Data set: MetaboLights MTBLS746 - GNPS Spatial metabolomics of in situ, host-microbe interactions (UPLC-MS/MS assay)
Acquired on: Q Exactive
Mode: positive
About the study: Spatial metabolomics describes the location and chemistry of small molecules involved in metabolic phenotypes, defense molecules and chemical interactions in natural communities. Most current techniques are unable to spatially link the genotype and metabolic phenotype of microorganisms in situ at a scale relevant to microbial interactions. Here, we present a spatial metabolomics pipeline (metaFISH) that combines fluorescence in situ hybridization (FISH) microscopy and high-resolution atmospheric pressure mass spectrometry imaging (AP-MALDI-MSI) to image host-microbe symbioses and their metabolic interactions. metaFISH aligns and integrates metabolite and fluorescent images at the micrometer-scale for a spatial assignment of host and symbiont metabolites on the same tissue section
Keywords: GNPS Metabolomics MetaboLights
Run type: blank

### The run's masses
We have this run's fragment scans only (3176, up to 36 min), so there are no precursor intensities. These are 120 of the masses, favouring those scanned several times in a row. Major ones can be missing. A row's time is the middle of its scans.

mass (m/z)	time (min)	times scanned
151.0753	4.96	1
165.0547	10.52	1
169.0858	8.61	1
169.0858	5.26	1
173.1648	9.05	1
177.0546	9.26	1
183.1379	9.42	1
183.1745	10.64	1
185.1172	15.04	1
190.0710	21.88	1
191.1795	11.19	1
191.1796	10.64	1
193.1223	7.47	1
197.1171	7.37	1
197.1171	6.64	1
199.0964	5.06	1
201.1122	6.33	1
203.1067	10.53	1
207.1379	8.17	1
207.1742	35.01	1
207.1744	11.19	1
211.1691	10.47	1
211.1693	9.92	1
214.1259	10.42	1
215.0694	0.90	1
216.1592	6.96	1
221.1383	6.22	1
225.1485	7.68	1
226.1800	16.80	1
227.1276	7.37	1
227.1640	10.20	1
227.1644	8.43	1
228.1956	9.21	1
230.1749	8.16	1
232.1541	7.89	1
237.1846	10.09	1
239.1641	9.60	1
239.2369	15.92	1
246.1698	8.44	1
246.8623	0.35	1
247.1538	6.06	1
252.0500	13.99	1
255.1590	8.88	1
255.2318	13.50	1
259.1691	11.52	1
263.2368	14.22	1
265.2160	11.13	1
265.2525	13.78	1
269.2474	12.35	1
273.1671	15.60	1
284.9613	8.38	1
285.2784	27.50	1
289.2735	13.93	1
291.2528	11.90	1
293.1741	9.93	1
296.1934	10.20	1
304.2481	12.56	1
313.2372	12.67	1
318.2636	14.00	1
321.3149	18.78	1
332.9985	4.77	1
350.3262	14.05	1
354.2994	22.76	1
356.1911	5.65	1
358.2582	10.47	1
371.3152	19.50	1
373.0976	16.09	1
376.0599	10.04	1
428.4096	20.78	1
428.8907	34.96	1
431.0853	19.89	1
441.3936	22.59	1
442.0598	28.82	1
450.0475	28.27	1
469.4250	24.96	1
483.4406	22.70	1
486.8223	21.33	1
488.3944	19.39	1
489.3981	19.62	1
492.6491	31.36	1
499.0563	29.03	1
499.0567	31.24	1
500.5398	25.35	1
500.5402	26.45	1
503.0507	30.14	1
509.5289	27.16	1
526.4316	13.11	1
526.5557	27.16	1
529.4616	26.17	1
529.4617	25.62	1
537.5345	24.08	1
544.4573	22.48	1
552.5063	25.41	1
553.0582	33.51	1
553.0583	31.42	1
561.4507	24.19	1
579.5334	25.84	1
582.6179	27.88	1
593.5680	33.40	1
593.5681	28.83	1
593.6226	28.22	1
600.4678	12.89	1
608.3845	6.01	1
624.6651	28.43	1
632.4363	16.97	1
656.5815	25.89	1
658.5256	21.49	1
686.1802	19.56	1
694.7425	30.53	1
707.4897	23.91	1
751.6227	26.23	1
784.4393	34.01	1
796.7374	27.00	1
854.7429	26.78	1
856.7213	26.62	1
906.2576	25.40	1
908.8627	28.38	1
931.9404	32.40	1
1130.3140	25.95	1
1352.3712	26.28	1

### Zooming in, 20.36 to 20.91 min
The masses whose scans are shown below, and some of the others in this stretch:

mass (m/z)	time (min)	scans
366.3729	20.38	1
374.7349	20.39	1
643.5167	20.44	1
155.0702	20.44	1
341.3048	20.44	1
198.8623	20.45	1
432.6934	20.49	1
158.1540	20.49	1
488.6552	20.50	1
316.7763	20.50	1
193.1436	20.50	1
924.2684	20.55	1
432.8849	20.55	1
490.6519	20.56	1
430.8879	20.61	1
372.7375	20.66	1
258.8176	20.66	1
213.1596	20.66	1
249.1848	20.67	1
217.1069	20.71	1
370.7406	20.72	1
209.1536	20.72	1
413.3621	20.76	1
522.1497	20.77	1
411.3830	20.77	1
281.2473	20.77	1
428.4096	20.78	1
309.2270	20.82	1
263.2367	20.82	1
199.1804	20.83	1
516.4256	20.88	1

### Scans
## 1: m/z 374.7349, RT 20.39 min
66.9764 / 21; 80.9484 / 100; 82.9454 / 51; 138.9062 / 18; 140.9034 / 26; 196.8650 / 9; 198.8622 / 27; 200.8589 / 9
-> Likely inorganic or metal-containing ion. Confidence 0.80.

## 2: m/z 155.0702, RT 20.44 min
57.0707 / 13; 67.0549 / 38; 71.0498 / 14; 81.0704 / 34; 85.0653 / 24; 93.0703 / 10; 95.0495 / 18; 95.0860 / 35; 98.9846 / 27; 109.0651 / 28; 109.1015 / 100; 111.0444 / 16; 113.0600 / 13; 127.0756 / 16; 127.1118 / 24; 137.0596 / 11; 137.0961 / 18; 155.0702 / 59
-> Likely formula C8H10O3 ([M+H]+, ion C8H11O3+). Confidence 0.71.
Peak assignments:
  57.0707 C4H9+
  67.0549 C5H7+
  71.0498 C4H7O+
  81.0704 C6H9+
  85.0653 C5H9O+
  93.0703 C7H9+
  95.0495 C6H7O+
  109.0651 C7H9O+
  111.0444 C6H7O2+
  113.0600 C6H9O2+
  127.0756 C7H11O2+
  137.0596 C8H9O2+
  155.0702 precursor

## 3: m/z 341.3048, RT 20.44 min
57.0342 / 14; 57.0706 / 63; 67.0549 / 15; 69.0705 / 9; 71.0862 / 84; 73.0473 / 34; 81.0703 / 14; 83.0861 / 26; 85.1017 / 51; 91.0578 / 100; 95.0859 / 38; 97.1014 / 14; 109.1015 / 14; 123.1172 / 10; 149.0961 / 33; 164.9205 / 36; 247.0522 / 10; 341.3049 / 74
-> Ion formula C21H41O3+; adduct and structure open. Confidence 1.00. Likely class: Glycerolipids.
Peak assignments:
  57.0342 C3H5O+
  57.0706 C4H9+
  67.0549 C5H7+
  69.0705 C5H9+
  71.0862 C5H11+
  81.0703 C6H9+
  83.0861 C6H11+
  85.1017 C6H13+
  95.0859 C7H11+
  97.1014 C7H13+
  109.1015 C8H13+
  123.1172 C9H15+
  149.0961 C10H13O+
  341.3049 precursor

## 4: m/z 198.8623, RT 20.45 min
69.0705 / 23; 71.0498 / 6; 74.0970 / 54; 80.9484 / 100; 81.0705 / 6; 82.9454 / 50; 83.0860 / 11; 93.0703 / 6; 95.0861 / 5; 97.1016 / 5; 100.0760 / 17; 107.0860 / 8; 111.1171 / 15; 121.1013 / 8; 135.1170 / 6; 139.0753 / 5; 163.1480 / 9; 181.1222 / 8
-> Not annotated.

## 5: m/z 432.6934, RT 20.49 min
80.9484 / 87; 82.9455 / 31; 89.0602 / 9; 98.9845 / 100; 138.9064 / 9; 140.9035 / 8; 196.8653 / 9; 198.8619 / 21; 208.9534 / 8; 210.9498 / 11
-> Likely inorganic or metal-containing ion. Confidence 0.80.

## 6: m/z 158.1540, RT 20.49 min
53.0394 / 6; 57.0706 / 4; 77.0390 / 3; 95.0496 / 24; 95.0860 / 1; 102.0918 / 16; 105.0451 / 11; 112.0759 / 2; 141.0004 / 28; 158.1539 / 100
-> Likely formula C9H19NO ([M+H]+, ion C9H20NO+).

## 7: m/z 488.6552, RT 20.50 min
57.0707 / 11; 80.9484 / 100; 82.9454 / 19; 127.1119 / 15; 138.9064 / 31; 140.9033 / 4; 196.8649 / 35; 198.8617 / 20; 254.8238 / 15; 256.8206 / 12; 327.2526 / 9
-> Likely inorganic or metal-containing ion. Confidence 0.80.

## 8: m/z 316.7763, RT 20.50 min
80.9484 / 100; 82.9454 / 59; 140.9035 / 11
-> Likely inorganic or metal-containing ion. Confidence 0.80.

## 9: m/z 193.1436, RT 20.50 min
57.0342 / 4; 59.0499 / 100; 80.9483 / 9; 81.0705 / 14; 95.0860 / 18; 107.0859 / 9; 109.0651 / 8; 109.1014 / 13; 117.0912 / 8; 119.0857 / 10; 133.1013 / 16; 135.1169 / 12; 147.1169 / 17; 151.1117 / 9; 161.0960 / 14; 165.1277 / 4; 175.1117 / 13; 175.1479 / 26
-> Likely formula C9H20O4 ([M+H]+, ion C9H21O4+). Confidence 0.70.
Peak assignments:
  57.0342 C3H5O+
  59.0499 C3H7O+
  81.0705 C6H9+
  95.0860 C7H11+
  107.0859 C8H11+
  109.0651 C7H9O+
  109.1014 C8H13+
  117.0912 C6H13O2+

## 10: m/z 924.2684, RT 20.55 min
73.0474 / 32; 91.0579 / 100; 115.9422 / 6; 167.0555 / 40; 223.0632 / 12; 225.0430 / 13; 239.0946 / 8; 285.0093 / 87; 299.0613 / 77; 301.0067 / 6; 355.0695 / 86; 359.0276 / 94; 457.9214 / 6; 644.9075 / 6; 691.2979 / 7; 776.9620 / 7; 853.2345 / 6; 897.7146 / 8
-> Likely siloxane background ion. Confidence 0.95.

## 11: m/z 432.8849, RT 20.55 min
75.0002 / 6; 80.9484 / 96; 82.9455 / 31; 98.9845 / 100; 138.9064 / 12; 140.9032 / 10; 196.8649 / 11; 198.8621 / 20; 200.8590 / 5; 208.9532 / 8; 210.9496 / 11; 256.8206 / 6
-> Likely inorganic or metal-containing ion. Confidence 0.80.

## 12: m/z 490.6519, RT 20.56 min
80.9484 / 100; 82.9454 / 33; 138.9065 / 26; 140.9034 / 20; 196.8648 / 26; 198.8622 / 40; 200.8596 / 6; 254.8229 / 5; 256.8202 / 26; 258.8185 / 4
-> Likely inorganic or metal-containing ion. Confidence 0.80.

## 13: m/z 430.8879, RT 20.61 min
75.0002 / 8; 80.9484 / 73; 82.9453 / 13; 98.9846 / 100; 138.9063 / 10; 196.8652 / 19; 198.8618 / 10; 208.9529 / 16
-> Likely inorganic or metal-containing ion. Confidence 0.80.

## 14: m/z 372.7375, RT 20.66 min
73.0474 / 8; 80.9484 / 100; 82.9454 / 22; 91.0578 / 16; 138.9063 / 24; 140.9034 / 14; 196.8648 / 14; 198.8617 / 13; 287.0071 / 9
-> Likely inorganic or metal-containing ion. Confidence 0.80.

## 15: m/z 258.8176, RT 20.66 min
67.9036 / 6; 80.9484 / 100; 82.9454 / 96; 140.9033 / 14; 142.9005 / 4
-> Likely inorganic or metal-containing ion. Confidence 0.80.

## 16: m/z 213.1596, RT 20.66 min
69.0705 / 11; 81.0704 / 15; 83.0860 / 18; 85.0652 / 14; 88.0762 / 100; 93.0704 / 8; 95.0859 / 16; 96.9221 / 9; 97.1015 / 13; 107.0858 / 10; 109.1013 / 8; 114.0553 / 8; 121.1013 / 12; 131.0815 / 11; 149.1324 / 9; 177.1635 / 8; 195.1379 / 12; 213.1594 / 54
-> Likely formula C11H20N2O2 ([M+H]+, ion C11H21N2O2+). Confidence 0.94.
Peak assignments:
  69.0705 C5H9+
  81.0704 C6H9+
  83.0860 C6H11+
  85.0652 C5H9O+
  88.0762 C4H10NO+
  93.0704 C7H9+
  95.0859 C7H11+
  97.1015 C7H13+
  107.0858 C8H11+
  109.1013 C8H13+
  114.0553 C5H8NO2+
  121.1013 C9H13+
  131.0815 C5H11N2O2+
  213.1594 precursor
Structure candidates for C11H20N2O2 [M+H]+, most likely first:
  N-cyclohexylmorpholine-4-carboxamide, O=C(NC1CCCCC1)N1CCOCC1 0.15
  none of these 0.85

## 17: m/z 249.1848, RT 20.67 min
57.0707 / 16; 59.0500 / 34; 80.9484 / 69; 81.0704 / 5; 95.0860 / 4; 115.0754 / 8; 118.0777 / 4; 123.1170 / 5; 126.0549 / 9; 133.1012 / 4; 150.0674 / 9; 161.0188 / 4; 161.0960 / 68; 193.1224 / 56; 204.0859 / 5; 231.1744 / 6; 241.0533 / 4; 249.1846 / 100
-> Likely formula C16H24O2 ([M+H]+, ion C16H25O2+). Confidence 0.96.
Peak assignments:
  57.0707 C4H9+
  59.0500 C3H7O+
  81.0704 C6H9+
  95.0860 C7H11+
  115.0754 C6H11O2+
  123.1170 C9H15+
  133.1012 C10H13+
  150.0674 C9H10O2+•
  161.0960 C11H13O+
  193.1224 C12H17O2+
  231.1744 C16H23O+
  249.1846 precursor

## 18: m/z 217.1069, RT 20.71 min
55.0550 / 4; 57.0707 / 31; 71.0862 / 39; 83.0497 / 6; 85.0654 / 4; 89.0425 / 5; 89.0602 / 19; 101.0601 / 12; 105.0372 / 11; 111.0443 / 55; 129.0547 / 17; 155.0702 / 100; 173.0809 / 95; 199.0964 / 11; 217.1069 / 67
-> Ion formula C10H17O5+; adduct and structure open. Confidence 0.99.
Peak assignments:
  55.0550 C4H7+
  57.0707 C4H9+
  71.0862 C5H11+
  83.0497 C5H7O+
  85.0654 C5H9O+
  89.0602 C4H9O2+
  101.0601 C5H9O2+
  111.0443 C6H7O2+
  129.0547 C6H9O3+
  155.0702 C8H11O3+
  173.0809 C8H13O4+
  199.0964 C10H15O4+
  217.1069 precursor

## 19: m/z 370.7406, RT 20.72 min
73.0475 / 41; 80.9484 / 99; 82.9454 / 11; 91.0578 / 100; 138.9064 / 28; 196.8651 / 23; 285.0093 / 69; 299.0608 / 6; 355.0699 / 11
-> Probably not a sample metabolite as such: salt cluster ion, Cl6Na7+. Confidence 0.61.

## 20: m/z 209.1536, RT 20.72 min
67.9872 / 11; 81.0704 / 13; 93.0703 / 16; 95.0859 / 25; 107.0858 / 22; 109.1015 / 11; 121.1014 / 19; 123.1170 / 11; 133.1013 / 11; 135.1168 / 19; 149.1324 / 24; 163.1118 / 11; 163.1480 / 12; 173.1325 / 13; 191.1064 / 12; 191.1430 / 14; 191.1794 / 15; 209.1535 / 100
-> Ion formula C13H21O2+; adduct and structure open. Confidence 1.00.
Peak assignments:
  81.0704 C6H9+
  93.0703 C7H9+
  95.0859 C7H11+
  107.0858 C8H11+
  109.1015 C8H13+
  121.1014 C9H13+
  123.1170 C9H15+
  133.1013 C10H13+
  135.1168 C10H15+
  149.1324 C11H17+
  163.1118 C11H15O+
  163.1480 C12H19+
  173.1325 C13H17+
  191.1430 C13H19O+
  209.1535 precursor

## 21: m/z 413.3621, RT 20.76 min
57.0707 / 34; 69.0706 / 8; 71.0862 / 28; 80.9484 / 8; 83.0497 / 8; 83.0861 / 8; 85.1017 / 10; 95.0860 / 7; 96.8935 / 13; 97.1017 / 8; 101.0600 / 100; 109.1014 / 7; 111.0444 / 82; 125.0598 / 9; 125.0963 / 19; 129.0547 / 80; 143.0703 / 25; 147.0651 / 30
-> Level 3: related to the [M+H]+ ion of Di(2-ethylhexyl) adipate, CCCCC(CC)COC(=O)CCCCC(=O)OCC(CC)CCCC, with +C3H6 (+42.0470 Da). Ion C25H49O4+, neutral C25H48O4. Treat the relationship as a lead only.
Peak assignments:
  57.0707 C4H9+
  71.0862 C5H11+
  83.0497 C5H7O+
  97.1017 C7H13+
  101.0600 C5H9O2+
  111.0444 C6H7O2+
  125.0963 C8H13O+
  129.0547 C6H9O3+
  147.0651 C6H11O4+

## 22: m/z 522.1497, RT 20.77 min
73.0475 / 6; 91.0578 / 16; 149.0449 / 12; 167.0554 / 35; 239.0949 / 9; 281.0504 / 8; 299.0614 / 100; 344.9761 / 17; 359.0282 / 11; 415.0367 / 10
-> Likely siloxane background ion. Confidence 0.95.

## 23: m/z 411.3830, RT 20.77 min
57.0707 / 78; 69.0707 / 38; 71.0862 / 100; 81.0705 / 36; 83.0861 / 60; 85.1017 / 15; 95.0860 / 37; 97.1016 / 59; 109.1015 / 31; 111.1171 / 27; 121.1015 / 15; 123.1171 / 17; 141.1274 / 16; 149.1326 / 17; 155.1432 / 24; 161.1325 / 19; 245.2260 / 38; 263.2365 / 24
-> Likely formula C26H50O3 ([M+H]+, ion C26H51O3+). Confidence 0.79.
Peak assignments:
  57.0707 C4H9+
  69.0707 C5H9+
  71.0862 C5H11+
  81.0705 C6H9+
  83.0861 C6H11+
  85.1017 C6H13+
  95.0860 C7H11+
  97.1016 C7H13+
  109.1015 C8H13+
  111.1171 C8H15+
  121.1015 C9H13+
  123.1171 C9H15+
  141.1274 C9H17O+
  149.1326 C11H17+
  155.1432 C10H19O+
  161.1325 C12H17+

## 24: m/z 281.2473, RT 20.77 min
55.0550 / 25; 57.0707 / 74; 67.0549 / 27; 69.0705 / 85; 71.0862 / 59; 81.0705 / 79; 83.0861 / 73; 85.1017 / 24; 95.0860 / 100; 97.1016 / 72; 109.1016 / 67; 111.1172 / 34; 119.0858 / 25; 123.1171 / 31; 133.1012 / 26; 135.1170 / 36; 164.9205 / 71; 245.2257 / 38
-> Ion formula C18H33O2+; adduct and structure open. Confidence 1.00.
Peak assignments:
  55.0550 C4H7+
  57.0707 C4H9+
  67.0549 C5H7+
  69.0705 C5H9+
  71.0862 C5H11+
  81.0705 C6H9+
  83.0861 C6H11+
  85.1017 C6H13+
  95.0860 C7H11+
  97.1016 C7H13+
  109.1016 C8H13+
  111.1172 C8H15+
  119.0858 C9H11+
  123.1171 C9H15+
  133.1012 C10H13+
  135.1170 C10H15+

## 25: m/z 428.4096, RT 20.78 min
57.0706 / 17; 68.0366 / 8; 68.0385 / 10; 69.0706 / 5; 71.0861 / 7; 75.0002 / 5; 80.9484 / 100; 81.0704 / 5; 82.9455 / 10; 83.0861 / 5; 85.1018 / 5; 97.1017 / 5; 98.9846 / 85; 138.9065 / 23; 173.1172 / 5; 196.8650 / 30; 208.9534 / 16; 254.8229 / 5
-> Ion formula probably C26H54NO3+. This ion alone may not settle the call. Some main peaks are unassigned, so the spectrum may be mixed.

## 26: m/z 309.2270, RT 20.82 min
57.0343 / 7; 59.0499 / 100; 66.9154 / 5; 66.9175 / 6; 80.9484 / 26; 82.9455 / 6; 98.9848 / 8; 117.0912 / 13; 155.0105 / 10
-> Likely formula C15H32O6 ([M+H]+, ion C15H33O6+). Confidence 0.92.
Peak assignments:
  57.0343 C3H5O+
  59.0499 C3H7O+
  117.0912 C6H13O2+

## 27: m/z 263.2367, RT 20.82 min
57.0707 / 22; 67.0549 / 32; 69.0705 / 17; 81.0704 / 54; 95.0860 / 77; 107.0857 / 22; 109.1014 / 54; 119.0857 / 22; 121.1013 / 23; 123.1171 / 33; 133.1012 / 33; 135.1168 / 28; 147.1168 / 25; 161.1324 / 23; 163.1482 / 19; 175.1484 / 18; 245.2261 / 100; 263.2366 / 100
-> Ion formula C18H31O+; adduct and structure open. Confidence 1.00.
Peak assignments:
  57.0707 C4H9+
  67.0549 C5H7+
  69.0705 C5H9+
  81.0704 C6H9+
  95.0860 C7H11+
  107.0857 C8H11+
  109.1014 C8H13+
  119.0857 C9H11+
  121.1013 C9H13+
  123.1171 C9H15+
  133.1012 C10H13+
  135.1168 C10H15+
  147.1168 C11H15+
  161.1324 C12H17+
  163.1482 C12H19+
  175.1484 C13H19+
  245.2261 C18H29+
  263.2366 precursor

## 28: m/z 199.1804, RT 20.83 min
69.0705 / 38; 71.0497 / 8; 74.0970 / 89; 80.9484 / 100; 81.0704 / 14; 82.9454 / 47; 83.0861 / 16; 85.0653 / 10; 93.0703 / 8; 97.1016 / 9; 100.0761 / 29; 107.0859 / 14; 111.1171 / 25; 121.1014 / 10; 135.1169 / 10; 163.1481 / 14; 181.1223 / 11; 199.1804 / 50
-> Ion formula probably C11H23N2O+. The call may need more than this one scan. Confidence 0.74.
Peak assignments:
  69.0705 C5H9+
  71.0497 C4H7O+
  74.0970 C4H12N+
  81.0704 C6H9+
  83.0861 C6H11+
  85.0653 C5H9O+
  93.0703 C7H9+
  97.1016 C7H13+
  100.0761 C5H10NO+
  107.0859 C8H11+
  111.1171 C8H15+
  121.1014 C9H13+
  135.1169 C10H15+
  199.1804 precursor

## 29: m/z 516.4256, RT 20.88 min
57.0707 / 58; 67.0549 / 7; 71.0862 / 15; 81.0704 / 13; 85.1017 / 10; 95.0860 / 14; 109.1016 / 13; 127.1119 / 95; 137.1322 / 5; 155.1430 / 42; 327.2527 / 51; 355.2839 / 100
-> Likely formula C29H54O6 ([M+NH4]+, ion C29H58NO6+). Confidence 0.99.
Peak assignments:
  57.0707 C4H9+
  67.0549 C5H7+
  71.0862 C5H11+
  81.0704 C6H9+
  85.1017 C6H13+
  95.0860 C7H11+
  109.1016 C8H13+
  127.1119 C8H15O+
  137.1322 C10H17+
  155.1430 C10H19O+
  327.2527 C19H35O4+
  355.2839 C21H39O4+

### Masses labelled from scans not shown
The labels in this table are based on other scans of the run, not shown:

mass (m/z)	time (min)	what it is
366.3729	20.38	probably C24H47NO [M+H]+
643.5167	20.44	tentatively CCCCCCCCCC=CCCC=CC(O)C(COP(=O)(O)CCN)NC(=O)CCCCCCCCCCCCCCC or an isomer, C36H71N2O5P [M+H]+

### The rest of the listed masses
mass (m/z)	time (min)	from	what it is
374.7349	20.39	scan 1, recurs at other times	probably an inorganic or metal-containing ion (perhaps background, or a peak's tail)
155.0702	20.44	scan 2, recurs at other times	probably C8H10O3 [M+H]+ (perhaps background, or a peak's tail)
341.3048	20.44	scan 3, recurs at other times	C21H41O3+ (perhaps background, or a peak's tail)
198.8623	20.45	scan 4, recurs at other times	unlabelled (perhaps background, or a peak's tail)
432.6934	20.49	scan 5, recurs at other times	probably an inorganic or metal-containing ion (perhaps background, or a peak's tail)
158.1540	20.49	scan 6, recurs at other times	probably C9H19NO [M+H]+ (perhaps background, or a peak's tail)
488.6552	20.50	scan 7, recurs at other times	probably an inorganic or metal-containing ion (perhaps background, or a peak's tail)
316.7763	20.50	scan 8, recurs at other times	probably an inorganic or metal-containing ion (perhaps background, or a peak's tail)
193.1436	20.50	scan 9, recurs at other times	probably C9H20O4 [M+H]+ (perhaps background, or a peak's tail)
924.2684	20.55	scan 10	probably a siloxane background ion
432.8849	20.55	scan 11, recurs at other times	probably an inorganic or metal-containing ion (perhaps background, or a peak's tail)
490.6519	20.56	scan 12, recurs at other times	probably an inorganic or metal-containing ion (perhaps background, or a peak's tail)
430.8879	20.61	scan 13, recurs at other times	probably an inorganic or metal-containing ion (perhaps background, or a peak's tail)
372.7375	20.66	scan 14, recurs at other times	probably an inorganic or metal-containing ion (perhaps background, or a peak's tail)
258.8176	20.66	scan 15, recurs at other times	probably an inorganic or metal-containing ion (perhaps background, or a peak's tail)
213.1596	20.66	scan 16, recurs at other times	probably C11H20N2O2 [M+H]+ (perhaps background, or a peak's tail)
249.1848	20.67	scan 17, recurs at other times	probably C16H24O2 [M+H]+ (perhaps background, or a peak's tail)
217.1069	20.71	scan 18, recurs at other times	C10H17O5+ (perhaps background, or a peak's tail)
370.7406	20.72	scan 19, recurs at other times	probably a salt cluster ion (perhaps background, or a peak's tail)
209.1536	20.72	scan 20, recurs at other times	C13H21O2+ (perhaps background, or a peak's tail)
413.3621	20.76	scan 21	probably C25H48O4 [M+H]+
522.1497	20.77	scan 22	probably a siloxane background ion
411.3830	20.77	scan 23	probably C26H50O3 [M+H]+
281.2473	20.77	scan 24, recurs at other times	C18H33O2+ (perhaps background, or a peak's tail)
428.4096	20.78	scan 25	tentatively C26H54NO3+ (the spectrum may be mixed)
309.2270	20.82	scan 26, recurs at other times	probably C15H32O6 [M+H]+ (perhaps background, or a peak's tail)
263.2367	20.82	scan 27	C18H31O+
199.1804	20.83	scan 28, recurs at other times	tentatively C11H23N2O+ (perhaps background, or a peak's tail)
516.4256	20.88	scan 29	probably C29H54O6 [M+NH4]+